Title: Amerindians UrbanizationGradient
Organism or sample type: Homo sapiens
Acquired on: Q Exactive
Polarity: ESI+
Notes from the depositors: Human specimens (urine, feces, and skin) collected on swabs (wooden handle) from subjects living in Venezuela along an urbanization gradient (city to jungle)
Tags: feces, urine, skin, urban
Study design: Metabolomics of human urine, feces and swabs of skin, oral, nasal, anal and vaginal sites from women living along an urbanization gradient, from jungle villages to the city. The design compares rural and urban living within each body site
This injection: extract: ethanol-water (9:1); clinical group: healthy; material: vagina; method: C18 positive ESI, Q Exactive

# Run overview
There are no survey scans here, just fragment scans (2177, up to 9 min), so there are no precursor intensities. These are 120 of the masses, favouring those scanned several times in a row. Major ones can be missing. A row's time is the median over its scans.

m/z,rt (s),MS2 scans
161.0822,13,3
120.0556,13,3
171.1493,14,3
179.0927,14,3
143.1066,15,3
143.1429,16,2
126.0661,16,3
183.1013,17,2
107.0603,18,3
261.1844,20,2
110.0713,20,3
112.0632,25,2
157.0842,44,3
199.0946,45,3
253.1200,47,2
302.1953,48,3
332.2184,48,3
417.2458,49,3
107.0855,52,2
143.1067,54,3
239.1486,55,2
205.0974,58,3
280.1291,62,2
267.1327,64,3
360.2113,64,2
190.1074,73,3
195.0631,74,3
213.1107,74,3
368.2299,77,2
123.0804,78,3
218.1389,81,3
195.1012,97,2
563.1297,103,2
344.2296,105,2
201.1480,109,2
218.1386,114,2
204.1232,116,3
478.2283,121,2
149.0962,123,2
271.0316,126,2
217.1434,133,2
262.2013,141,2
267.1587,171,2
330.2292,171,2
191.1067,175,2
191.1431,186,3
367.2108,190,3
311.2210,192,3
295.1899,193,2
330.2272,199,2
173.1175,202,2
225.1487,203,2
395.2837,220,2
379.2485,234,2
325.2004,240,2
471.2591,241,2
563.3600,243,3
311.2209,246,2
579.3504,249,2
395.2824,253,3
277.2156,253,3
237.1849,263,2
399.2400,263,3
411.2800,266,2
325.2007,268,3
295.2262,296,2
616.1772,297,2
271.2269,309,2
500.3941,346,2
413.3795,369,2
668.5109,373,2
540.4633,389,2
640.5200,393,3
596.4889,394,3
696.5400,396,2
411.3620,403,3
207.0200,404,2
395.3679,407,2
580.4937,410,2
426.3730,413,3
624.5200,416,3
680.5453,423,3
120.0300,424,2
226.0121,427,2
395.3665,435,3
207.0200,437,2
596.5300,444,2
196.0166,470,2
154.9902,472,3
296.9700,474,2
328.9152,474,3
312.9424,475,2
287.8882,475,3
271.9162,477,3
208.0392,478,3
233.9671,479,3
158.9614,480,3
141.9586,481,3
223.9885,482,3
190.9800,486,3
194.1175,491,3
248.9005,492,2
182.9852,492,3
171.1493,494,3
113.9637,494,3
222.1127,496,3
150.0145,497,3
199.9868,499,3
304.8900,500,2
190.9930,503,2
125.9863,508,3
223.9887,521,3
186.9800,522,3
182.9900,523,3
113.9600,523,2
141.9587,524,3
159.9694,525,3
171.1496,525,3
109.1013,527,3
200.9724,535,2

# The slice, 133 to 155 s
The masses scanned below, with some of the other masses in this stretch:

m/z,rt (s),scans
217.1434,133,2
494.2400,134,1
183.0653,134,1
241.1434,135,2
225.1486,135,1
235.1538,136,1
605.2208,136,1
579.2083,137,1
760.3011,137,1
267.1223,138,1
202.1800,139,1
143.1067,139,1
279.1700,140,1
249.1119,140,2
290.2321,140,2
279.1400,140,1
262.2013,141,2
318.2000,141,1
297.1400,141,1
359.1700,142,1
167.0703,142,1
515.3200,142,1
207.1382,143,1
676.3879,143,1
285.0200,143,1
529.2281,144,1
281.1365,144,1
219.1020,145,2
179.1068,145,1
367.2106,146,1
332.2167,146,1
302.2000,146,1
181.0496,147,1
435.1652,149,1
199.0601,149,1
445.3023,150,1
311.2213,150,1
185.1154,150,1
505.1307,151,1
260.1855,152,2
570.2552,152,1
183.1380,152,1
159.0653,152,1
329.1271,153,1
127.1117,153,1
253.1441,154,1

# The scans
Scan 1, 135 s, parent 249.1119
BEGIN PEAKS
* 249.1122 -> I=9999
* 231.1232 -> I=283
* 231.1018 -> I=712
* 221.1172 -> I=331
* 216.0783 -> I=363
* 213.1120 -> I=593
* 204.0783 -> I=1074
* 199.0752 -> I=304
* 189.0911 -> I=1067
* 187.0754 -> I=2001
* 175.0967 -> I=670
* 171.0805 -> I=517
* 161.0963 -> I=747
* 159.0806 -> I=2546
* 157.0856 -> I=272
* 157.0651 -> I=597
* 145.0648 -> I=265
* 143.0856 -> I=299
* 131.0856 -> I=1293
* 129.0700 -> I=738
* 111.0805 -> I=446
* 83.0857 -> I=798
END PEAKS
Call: Composition C14H17O4+; not identified further. Estimated probability 1.00.
Annotated peaks:
83.0857 C6H11+
111.0805 C7H11O+
129.0700 C10H9+
131.0856 C10H11+
143.0856 C11H11+
145.0648 C10H9O+
157.0651 C11H9O+ loss of C3H8O3
157.0856 C8H13O3+ loss of C6H4O
159.0806 C11H11O+ loss of C3H6O3
161.0963 C11H13O+ loss of C3H4O3
171.0805 C12H11O+ loss of C2H6O3
187.0754 C12H11O2+ loss of C2H6O2
189.0911 C12H13O2+ loss of C2H4O2
199.0752 C13H11O2+
204.0783 C12H12O3+•
216.0783 C13H12O3+•
221.1172 C13H17O3+ loss of CO
231.1018 C14H15O3+ loss of H2O
249.1122 C14H17O4+ precursor

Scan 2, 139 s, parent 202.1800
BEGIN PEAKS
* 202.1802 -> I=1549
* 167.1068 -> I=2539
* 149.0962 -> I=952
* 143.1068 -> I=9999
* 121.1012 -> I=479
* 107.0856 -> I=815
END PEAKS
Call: [M]+ of C11H24NO2, probably Hexanoylcholine, CCCCCC(=O)OCC[N+](C)(C)C. Estimated probability 0.72. Likely class: Organonitrogen compounds.
Ranked candidates for C11H24NO2 [M]+:
Hexanoylcholine, CCCCCC(=O)OCC[N+](C)(C)C, p=0.72
other, p=0.28
Annotated peaks:
107.0856 C8H11+
143.1068 C8H15O2+ from *CCOC(=O)CCCCC
202.1802 C11H24NO2+ precursor

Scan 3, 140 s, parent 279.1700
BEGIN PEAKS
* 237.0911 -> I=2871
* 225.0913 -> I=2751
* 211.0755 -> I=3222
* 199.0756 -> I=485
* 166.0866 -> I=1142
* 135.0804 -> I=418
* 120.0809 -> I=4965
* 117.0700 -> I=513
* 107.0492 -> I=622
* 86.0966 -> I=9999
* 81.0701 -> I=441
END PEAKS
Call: [M+H]+ of C15H22N2O3; probably H-Leu-Phe-OH, CC(C)CC(N)C(=O)NC(Cc1ccccc1)C(=O)O or a near isomer. Estimated probability 0.75. Likely class: Carboxylic acids and derivatives.
Ranked candidates for C15H22N2O3 [M+H]+:
H-Leu-Phe-OH, CC(C)CC(N)C(=O)NC(Cc1ccccc1)C(=O)O, p=0.37
H-Ile-Phe, CCC(C)C(N)C(=O)NC(Cc1ccccc1)C(=O)O, p=0.03
other, p=0.60
Annotated peaks:
81.0701 C6H9+
86.0966 C5H12N+
107.0492 C7H7O+
117.0700 C9H9+
120.0809 C8H10N+
135.0804 C9H11O+
166.0866 C9H12NO2+

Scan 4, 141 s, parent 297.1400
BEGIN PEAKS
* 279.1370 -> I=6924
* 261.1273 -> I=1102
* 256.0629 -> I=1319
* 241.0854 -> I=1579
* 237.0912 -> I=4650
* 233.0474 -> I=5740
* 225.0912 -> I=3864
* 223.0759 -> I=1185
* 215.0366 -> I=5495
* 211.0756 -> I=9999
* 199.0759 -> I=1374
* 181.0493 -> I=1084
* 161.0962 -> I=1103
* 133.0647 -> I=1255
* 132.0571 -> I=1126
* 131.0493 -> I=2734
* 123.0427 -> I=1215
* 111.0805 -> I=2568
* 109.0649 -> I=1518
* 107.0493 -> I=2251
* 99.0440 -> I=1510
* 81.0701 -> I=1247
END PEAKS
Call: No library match. No formula scored well. Fragments with one fitting formula: 81.0701 C6H9+.

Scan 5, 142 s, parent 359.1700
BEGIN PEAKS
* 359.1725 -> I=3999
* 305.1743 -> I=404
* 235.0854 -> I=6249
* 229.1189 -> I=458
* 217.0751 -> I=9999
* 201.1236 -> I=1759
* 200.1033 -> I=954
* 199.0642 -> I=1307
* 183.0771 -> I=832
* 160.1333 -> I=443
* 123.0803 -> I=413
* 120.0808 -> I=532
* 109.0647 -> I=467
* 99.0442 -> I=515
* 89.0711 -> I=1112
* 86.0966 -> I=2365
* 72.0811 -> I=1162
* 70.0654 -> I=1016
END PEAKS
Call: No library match. No formula scored well. Fragments with one fitting formula: 120.0808 C8H10N+, 89.0711 C3H9N2O+, 86.0966 C5H12N+, 72.0811 C4H10N+, 70.0654 C4H8N+.

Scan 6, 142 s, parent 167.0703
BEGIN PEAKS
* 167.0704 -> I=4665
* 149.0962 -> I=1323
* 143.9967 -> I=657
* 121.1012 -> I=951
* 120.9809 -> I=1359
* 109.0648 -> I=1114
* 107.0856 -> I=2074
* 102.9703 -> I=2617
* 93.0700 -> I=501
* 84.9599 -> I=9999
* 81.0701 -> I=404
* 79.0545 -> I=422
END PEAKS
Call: Likely formula C9H10O3 ([M+H]+, ion C9H11O3+). Some main peaks are unassigned, so the spectrum may be mixed.

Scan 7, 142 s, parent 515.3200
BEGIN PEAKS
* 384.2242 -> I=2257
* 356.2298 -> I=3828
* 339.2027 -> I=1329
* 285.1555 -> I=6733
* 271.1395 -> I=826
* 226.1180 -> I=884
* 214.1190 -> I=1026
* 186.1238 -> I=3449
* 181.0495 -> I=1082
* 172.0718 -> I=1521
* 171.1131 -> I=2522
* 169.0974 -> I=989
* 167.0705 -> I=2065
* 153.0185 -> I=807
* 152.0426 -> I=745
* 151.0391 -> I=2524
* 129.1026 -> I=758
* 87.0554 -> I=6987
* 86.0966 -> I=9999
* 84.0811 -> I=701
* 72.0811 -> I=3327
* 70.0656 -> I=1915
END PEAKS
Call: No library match. No formula scored well. Fragments with one fitting formula: 129.1026 C6H13N2O+, 87.0554 C3H7N2O+, 86.0966 C5H12N+, 84.0811 C5H10N+, 72.0811 C4H10N+, 70.0656 C4H8N+.

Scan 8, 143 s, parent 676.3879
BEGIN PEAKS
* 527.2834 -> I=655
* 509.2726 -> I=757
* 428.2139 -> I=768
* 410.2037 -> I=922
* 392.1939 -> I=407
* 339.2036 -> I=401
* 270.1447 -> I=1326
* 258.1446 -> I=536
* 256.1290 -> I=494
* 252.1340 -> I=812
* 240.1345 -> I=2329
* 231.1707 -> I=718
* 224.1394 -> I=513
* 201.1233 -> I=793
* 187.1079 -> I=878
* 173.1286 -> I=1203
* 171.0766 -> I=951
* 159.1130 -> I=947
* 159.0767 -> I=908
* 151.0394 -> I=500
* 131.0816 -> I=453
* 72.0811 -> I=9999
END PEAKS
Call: Ion formula probably C29H54N7O11+. Estimated probability 0.65.
Annotated peaks:
72.0811 C4H10N+
131.0816 C5H11N2O2+
151.0394 C8H7O3+
159.0767 C6H11N2O3+
159.1130 C7H15N2O2+
171.0766 C7H11N2O3+
173.1286 C8H17N2O2+
187.1079 C8H15N2O3+
201.1233 C9H17N2O3+
224.1394 C11H18N3O2+
231.1707 C11H23N2O3+
240.1345 C11H18N3O3+
252.1340 C12H18N3O3+
256.1290 C11H18N3O4+
258.1446 C11H20N3O4+
270.1447 C12H20N3O4+

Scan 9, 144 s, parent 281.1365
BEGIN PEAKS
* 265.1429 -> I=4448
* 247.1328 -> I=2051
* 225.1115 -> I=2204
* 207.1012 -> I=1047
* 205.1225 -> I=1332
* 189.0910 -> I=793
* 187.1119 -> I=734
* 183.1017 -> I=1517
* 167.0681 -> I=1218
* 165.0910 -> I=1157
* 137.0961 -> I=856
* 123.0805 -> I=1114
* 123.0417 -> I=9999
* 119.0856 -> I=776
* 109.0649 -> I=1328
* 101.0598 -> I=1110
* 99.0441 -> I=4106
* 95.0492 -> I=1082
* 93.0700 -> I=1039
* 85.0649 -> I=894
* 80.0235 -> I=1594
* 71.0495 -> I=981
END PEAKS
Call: Ion formula probably C15H21O5+. A better scan would help confirm this.

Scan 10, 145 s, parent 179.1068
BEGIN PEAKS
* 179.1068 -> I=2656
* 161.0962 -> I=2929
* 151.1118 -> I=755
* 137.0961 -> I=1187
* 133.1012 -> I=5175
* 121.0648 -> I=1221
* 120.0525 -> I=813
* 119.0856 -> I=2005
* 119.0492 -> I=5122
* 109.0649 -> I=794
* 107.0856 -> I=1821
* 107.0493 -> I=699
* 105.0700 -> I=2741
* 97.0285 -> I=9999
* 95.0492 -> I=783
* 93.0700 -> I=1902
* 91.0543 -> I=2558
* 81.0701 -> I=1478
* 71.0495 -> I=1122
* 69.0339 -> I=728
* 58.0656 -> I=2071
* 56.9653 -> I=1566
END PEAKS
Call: Likely formula C11H14O2 ([M+H]+, ion C11H15O2+). Estimated probability 0.81.
Annotated peaks:
69.0339 C4H5O+
71.0495 C4H7O+
81.0701 C6H9+ loss of C5H6O2
91.0543 C7H7+ loss of C4H8O2
93.0700 C7H9+ loss of C4H6O2
95.0492 C6H7O+ loss of C5H8O
97.0285 C5H5O2+ loss of C6H10
105.0700 C8H9+ loss of C3H6O2
107.0493 C7H7O+ loss of C4H8O
107.0856 C8H11+ loss of C3H4O2
109.0649 C7H9O+ loss of C4H6O
119.0492 C8H7O+ loss of C3H8O
119.0856 C9H11+ loss of C2H4O2
121.0648 C8H9O+ loss of C3H6O
137.0961 C9H13O+ loss of C2H2O
151.1118 C10H15O+ loss of CO
161.0962 C11H13O+ loss of H2O
179.1068 C11H15O2+ precursor

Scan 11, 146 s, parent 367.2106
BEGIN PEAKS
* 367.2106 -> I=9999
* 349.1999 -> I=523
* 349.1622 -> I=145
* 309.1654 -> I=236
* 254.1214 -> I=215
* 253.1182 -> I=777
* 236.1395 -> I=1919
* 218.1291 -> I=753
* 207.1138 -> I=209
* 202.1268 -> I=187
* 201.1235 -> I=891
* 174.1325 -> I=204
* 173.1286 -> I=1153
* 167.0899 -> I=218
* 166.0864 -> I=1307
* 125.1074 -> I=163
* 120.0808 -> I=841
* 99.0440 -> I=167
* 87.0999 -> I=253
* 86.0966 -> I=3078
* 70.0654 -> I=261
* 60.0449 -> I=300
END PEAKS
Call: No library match. No formula scored well. Precursor loses H2O to 349.1999. Fragments with one fitting formula: 120.0808 C8H10N+, 86.0966 C5H12N+, 70.0654 C4H8N+, 60.0449 C2H6NO+.

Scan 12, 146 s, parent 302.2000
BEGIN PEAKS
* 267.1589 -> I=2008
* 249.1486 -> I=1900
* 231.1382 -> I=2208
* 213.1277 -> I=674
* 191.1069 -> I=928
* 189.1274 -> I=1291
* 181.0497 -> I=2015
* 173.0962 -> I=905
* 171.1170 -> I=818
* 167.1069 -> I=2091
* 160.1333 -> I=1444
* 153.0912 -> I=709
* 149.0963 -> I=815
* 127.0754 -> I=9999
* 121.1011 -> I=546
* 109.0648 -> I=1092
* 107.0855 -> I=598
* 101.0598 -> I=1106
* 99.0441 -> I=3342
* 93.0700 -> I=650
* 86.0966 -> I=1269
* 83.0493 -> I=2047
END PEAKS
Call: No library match. No formula scored well. Fragments with one fitting formula: 107.0855 C8H11+, 93.0700 C7H9+, 86.0966 C5H12N+, 83.0493 C5H7O+.

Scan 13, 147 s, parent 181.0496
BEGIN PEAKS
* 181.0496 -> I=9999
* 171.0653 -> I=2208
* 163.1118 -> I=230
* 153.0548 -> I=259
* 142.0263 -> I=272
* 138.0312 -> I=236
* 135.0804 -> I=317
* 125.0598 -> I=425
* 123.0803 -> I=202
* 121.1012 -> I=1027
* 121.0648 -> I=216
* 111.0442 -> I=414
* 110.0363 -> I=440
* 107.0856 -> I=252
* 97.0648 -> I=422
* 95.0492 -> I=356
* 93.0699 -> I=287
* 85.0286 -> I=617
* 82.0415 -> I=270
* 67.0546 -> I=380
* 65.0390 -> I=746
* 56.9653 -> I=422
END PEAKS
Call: Tentatively Syringic acid, COc1cc(C(=O)O)cc(OC)c1O (C9H10O5, [M+H-H2O]+). Estimated probability 0.56.
Ranked candidates for C9H10O5 [M+H-H2O]+:
Syringic acid, COc1cc(C(=O)O)cc(OC)c1O, p=0.56
3-Hydroxy-4,5-dimethoxybenzoic acid, COc1cc(C(=O)O)cc(O)c1OC, p=0.05
other, p=0.39
Annotated peaks:
65.0390 C5H5+
67.0546 C5H7+
85.0286 C4H5O2+ loss of C5H4O2
93.0699 C7H9+ loss of C2O4
95.0492 C6H7O+ loss of C3H2O3
97.0648 C6H9O+ loss of C3O3
110.0363 C6H6O2+•
111.0442 C6H7O2+ loss of C3H2O2
125.0598 C7H9O2+ loss of C2O2
138.0312 C7H6O3+•
142.0263 C6H6O4+•
153.0548 C8H9O3+ loss of CO
181.0496 C9H9O4+ precursor

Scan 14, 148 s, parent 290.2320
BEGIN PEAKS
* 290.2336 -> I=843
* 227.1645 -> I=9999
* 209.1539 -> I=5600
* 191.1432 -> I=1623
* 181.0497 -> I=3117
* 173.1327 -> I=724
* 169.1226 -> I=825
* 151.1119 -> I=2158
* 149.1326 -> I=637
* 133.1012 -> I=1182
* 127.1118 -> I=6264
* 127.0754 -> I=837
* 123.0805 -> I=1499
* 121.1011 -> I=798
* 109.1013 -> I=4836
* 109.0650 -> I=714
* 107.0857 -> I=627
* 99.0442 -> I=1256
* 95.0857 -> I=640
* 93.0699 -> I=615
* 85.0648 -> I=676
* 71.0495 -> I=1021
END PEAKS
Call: Likely formula C15H28O4 ([M+NH4]+, ion C15H32NO4+). Estimated probability 0.85.
Annotated peaks:
71.0495 C4H7O+
85.0648 C5H9O+
93.0699 C7H9+
95.0857 C7H11+
99.0442 C5H7O2+
107.0857 C8H11+
109.0650 C7H9O+
109.1013 C8H13+
123.0805 C8H11O+
127.0754 C7H11O2+
127.1118 C8H15O+
149.1326 C11H17+
151.1119 C10H15O+
173.1327 C13H17+
191.1432 C13H19O+
209.1539 C13H21O2+
227.1645 C13H23O3+
290.2336 C15H32NO4+ precursor

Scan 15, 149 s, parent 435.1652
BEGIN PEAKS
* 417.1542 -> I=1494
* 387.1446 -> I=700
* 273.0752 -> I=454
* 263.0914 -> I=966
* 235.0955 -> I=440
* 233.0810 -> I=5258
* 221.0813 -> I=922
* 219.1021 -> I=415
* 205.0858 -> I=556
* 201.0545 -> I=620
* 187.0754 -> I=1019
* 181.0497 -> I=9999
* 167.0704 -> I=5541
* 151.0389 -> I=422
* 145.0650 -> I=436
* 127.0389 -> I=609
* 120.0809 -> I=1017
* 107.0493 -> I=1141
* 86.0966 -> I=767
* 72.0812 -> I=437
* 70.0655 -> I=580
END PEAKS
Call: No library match. Formula candidates: C23H23N4O5+ 0.15. Precursor loses H2O to 417.1542. Fragments with one fitting formula: 120.0809 C8H10N+, 86.0966 C5H12N+, 70.0655 C4H8N+.

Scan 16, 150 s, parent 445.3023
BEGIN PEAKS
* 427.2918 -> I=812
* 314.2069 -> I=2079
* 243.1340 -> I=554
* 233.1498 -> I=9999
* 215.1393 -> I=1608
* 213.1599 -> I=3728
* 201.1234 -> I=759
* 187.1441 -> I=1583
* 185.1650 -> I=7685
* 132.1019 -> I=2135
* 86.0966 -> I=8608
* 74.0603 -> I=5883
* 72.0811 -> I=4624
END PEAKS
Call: Likely formula C21H40N4O6 ([M+H]+, ion C21H41N4O6+). Estimated probability 0.99.
Annotated peaks:
72.0811 C4H10N+
74.0603 C3H8NO+
86.0966 C5H12N+
132.1019 C6H14NO2+
185.1650 C10H21N2O+
187.1441 C9H19N2O2+
201.1234 C9H17N2O3+
213.1599 C11H21N2O2+
215.1393 C10H19N2O3+
233.1498 C10H21N2O4+
243.1340 C11H19N2O4+
314.2069 C15H28N3O4+
427.2918 C21H39N4O5+ loss of H2O

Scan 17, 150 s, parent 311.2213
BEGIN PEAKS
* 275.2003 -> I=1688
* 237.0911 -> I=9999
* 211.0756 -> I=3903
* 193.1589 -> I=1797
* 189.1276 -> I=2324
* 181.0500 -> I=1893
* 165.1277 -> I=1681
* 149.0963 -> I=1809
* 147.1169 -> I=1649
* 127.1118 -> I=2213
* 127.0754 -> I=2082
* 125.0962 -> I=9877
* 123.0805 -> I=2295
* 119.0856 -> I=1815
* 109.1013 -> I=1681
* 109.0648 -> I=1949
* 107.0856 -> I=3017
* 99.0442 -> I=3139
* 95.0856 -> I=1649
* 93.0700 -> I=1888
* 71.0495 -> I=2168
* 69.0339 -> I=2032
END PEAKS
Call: Composition C18H31O4+; not identified further. Estimated probability 1.00.
Annotated peaks:
69.0339 C4H5O+
71.0495 C4H7O+
93.0700 C7H9+
95.0856 C7H11+
99.0442 C5H7O2+
107.0856 C8H11+
109.0648 C7H9O+
109.1013 C8H13+
119.0856 C9H11+
123.0805 C8H11O+
127.0754 C7H11O2+
127.1118 C8H15O+
147.1169 C11H15+
149.0963 C10H13O+
165.1277 C11H17O+
193.1589 C13H21O+
275.2003 C18H27O2+ loss of 2 H2O

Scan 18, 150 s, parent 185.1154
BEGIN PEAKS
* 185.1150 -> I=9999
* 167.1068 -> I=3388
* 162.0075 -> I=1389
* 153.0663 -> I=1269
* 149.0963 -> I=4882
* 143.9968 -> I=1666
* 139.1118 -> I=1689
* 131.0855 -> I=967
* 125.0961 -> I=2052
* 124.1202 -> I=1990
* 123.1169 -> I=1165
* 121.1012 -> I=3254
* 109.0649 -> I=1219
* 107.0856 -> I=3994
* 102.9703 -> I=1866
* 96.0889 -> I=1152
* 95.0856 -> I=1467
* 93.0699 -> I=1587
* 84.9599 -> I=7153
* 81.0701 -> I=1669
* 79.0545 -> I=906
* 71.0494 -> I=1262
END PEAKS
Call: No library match. No formula scored well. Fragments with one fitting formula: 123.1169 C9H15+, 107.0856 C8H11+, 95.0856 C7H11+, 93.0699 C7H9+.

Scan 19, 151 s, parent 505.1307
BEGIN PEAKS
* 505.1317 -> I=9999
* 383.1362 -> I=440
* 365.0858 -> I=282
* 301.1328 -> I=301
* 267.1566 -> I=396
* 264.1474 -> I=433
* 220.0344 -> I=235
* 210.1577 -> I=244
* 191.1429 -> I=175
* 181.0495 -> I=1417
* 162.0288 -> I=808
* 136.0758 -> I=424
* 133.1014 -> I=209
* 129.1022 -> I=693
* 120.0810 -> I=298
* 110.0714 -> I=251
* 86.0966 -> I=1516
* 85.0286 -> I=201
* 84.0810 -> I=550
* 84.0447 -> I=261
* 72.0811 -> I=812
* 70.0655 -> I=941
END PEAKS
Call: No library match. No formula scored well. Fragments with one fitting formula: 120.0810 C8H10N+, 86.0966 C5H12N+, 85.0286 C4H5O2+, 84.0810 C5H10N+, 84.0447 C4H6NO+, 72.0811 C4H10N+, 70.0655 C4H8N+.

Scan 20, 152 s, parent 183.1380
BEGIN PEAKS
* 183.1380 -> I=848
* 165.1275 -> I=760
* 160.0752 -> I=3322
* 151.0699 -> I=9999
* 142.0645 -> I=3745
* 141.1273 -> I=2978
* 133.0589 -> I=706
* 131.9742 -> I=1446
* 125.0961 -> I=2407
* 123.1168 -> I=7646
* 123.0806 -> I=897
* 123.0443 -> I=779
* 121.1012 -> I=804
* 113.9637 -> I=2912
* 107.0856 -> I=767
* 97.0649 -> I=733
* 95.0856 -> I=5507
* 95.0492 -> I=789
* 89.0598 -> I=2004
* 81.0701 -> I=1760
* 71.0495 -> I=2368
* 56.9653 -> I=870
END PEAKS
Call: Likely formula C11H18O2 ([M+H]+, ion C11H19O2+). Estimated probability 0.82.
Annotated peaks:
71.0495 C4H7O+
81.0701 C6H9+
95.0492 C6H7O+ loss of C5H12O
95.0856 C7H11+ loss of C4H8O2
97.0649 C6H9O+ loss of C5H10O
107.0856 C8H11+ loss of C3H8O2
123.0806 C8H11O+ loss of C3H8O
123.1168 C9H15+ loss of C2H4O2
141.1273 C9H17O+ loss of C2H2O
165.1275 C11H17O+ loss of H2O
183.1380 C11H19O2+ precursor

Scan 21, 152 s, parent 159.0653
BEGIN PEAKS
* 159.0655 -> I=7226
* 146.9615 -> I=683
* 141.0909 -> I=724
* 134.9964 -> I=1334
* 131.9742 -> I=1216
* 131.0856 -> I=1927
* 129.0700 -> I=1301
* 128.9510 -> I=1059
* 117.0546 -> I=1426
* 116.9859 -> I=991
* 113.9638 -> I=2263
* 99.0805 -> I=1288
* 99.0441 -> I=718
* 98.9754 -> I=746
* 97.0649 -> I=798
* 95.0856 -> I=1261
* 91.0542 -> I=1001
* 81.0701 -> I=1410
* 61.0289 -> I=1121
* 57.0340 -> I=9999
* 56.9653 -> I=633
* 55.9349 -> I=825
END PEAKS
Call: Ion formula probably C7H11O4+. Estimated probability 0.82.
Ranked candidates:
(3-acetyloxy-2-hydroxypropyl) acetate, CC(=O)OCC(O)COC(C)=O as [M+H-H2O]+, p=0.26
Glyceryl diacetate, CC(=O)OCC(CO)OC(C)=O as [M+H-H2O]+, p=0.25
2-acetyloxyprop-1-enyl acetate, CC(=O)OC=C(C)OC(C)=O as [M+H]+, p=0.05
[(E)-3-acetyloxyprop-2-enyl] acetate, CC(=O)OC=CCOC(C)=O as [M+H]+, p=0.03
other, p=0.41
Annotated peaks:
57.0340 C3H5O+
61.0289 C2H5O2+ loss of C5H6O2
81.0701 C6H9+ loss of CH2O4
97.0649 C6H9O+ loss of CH2O3
99.0441 C5H7O2+ loss of C2H4O2
117.0546 C5H9O3+ loss of C2H2O
159.0655 C7H11O4+ precursor

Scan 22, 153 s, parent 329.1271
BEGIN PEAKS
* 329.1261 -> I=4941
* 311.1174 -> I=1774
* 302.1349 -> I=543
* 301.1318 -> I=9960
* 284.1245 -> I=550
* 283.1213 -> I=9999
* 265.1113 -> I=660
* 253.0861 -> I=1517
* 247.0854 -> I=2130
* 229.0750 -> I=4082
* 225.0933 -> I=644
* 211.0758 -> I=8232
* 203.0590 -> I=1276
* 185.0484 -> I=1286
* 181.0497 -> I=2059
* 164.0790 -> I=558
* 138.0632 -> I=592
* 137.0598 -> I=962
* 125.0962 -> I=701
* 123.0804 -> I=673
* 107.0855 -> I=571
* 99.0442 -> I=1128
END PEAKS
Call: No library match. Formula candidates: C13H21N4O4S+ 0.09. Precursor loses H2O to 311.1174, CO to 301.1318, CH2O2 to 283.1213. Fragments with one fitting formula: 107.0855 C8H11+.

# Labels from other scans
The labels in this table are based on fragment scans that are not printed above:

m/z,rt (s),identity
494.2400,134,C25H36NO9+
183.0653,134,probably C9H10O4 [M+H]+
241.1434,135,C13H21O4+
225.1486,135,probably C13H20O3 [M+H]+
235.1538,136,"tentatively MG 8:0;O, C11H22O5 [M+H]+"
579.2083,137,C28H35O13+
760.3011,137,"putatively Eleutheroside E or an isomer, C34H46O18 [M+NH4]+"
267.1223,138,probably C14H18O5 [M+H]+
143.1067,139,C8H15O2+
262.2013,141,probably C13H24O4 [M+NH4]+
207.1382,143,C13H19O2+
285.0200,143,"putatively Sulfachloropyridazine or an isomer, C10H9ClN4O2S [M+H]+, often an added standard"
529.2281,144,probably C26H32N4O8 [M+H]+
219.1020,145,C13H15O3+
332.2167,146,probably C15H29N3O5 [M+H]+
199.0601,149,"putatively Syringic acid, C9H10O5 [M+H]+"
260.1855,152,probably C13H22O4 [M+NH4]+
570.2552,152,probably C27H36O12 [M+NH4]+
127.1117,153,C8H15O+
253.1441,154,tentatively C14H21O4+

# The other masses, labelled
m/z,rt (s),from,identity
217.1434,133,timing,probably [M+H-H2O]+ of the molecule that gives 235.1538 (tentatively MG 8:0;O)
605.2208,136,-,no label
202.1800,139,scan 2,"likely Hexanoylcholine, C11H24NO2 [M]+"
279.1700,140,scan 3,"likely H-Leu-Phe-OH or an isomer, C15H22N2O3 [M+H]+"
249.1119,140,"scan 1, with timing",probably [M+H-H2O]+ of the molecule that gives 267.1223 (C14H18O5)
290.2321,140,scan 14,probably C15H28O4 [M+NH4]+
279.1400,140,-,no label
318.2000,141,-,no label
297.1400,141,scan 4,no label
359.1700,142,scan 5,no label
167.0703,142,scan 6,probably C9H10O3 [M+H]+ (the spectrum may be mixed)
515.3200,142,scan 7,no label
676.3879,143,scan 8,tentatively C29H54N7O11+
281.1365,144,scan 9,tentatively C15H21O5+
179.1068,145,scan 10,probably C11H14O2 [M+H]+
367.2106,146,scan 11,no label
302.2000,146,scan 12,no label
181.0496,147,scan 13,"tentatively Syringic acid, C9H10O5 [M+H-H2O]+"
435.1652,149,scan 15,no label
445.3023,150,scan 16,probably C21H40N4O6 [M+H]+
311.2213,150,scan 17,C18H31O4+
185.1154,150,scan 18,no label
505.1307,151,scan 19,no label
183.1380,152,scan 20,probably C11H18O2 [M+H]+
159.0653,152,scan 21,tentatively C7H11O4+
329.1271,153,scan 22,no label

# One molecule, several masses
- At 136 s, 2 masses probably come from one molecule, tentatively MG 8:0;O (C11H22O5): 235.1538 [M+H]+ and 217.1434 [M+H-H2O]+.
- At 138 s, 2 masses probably come from one molecule, C14H18O5: 267.1223 [M+H]+ and 249.1119 [M+H-H2O]+.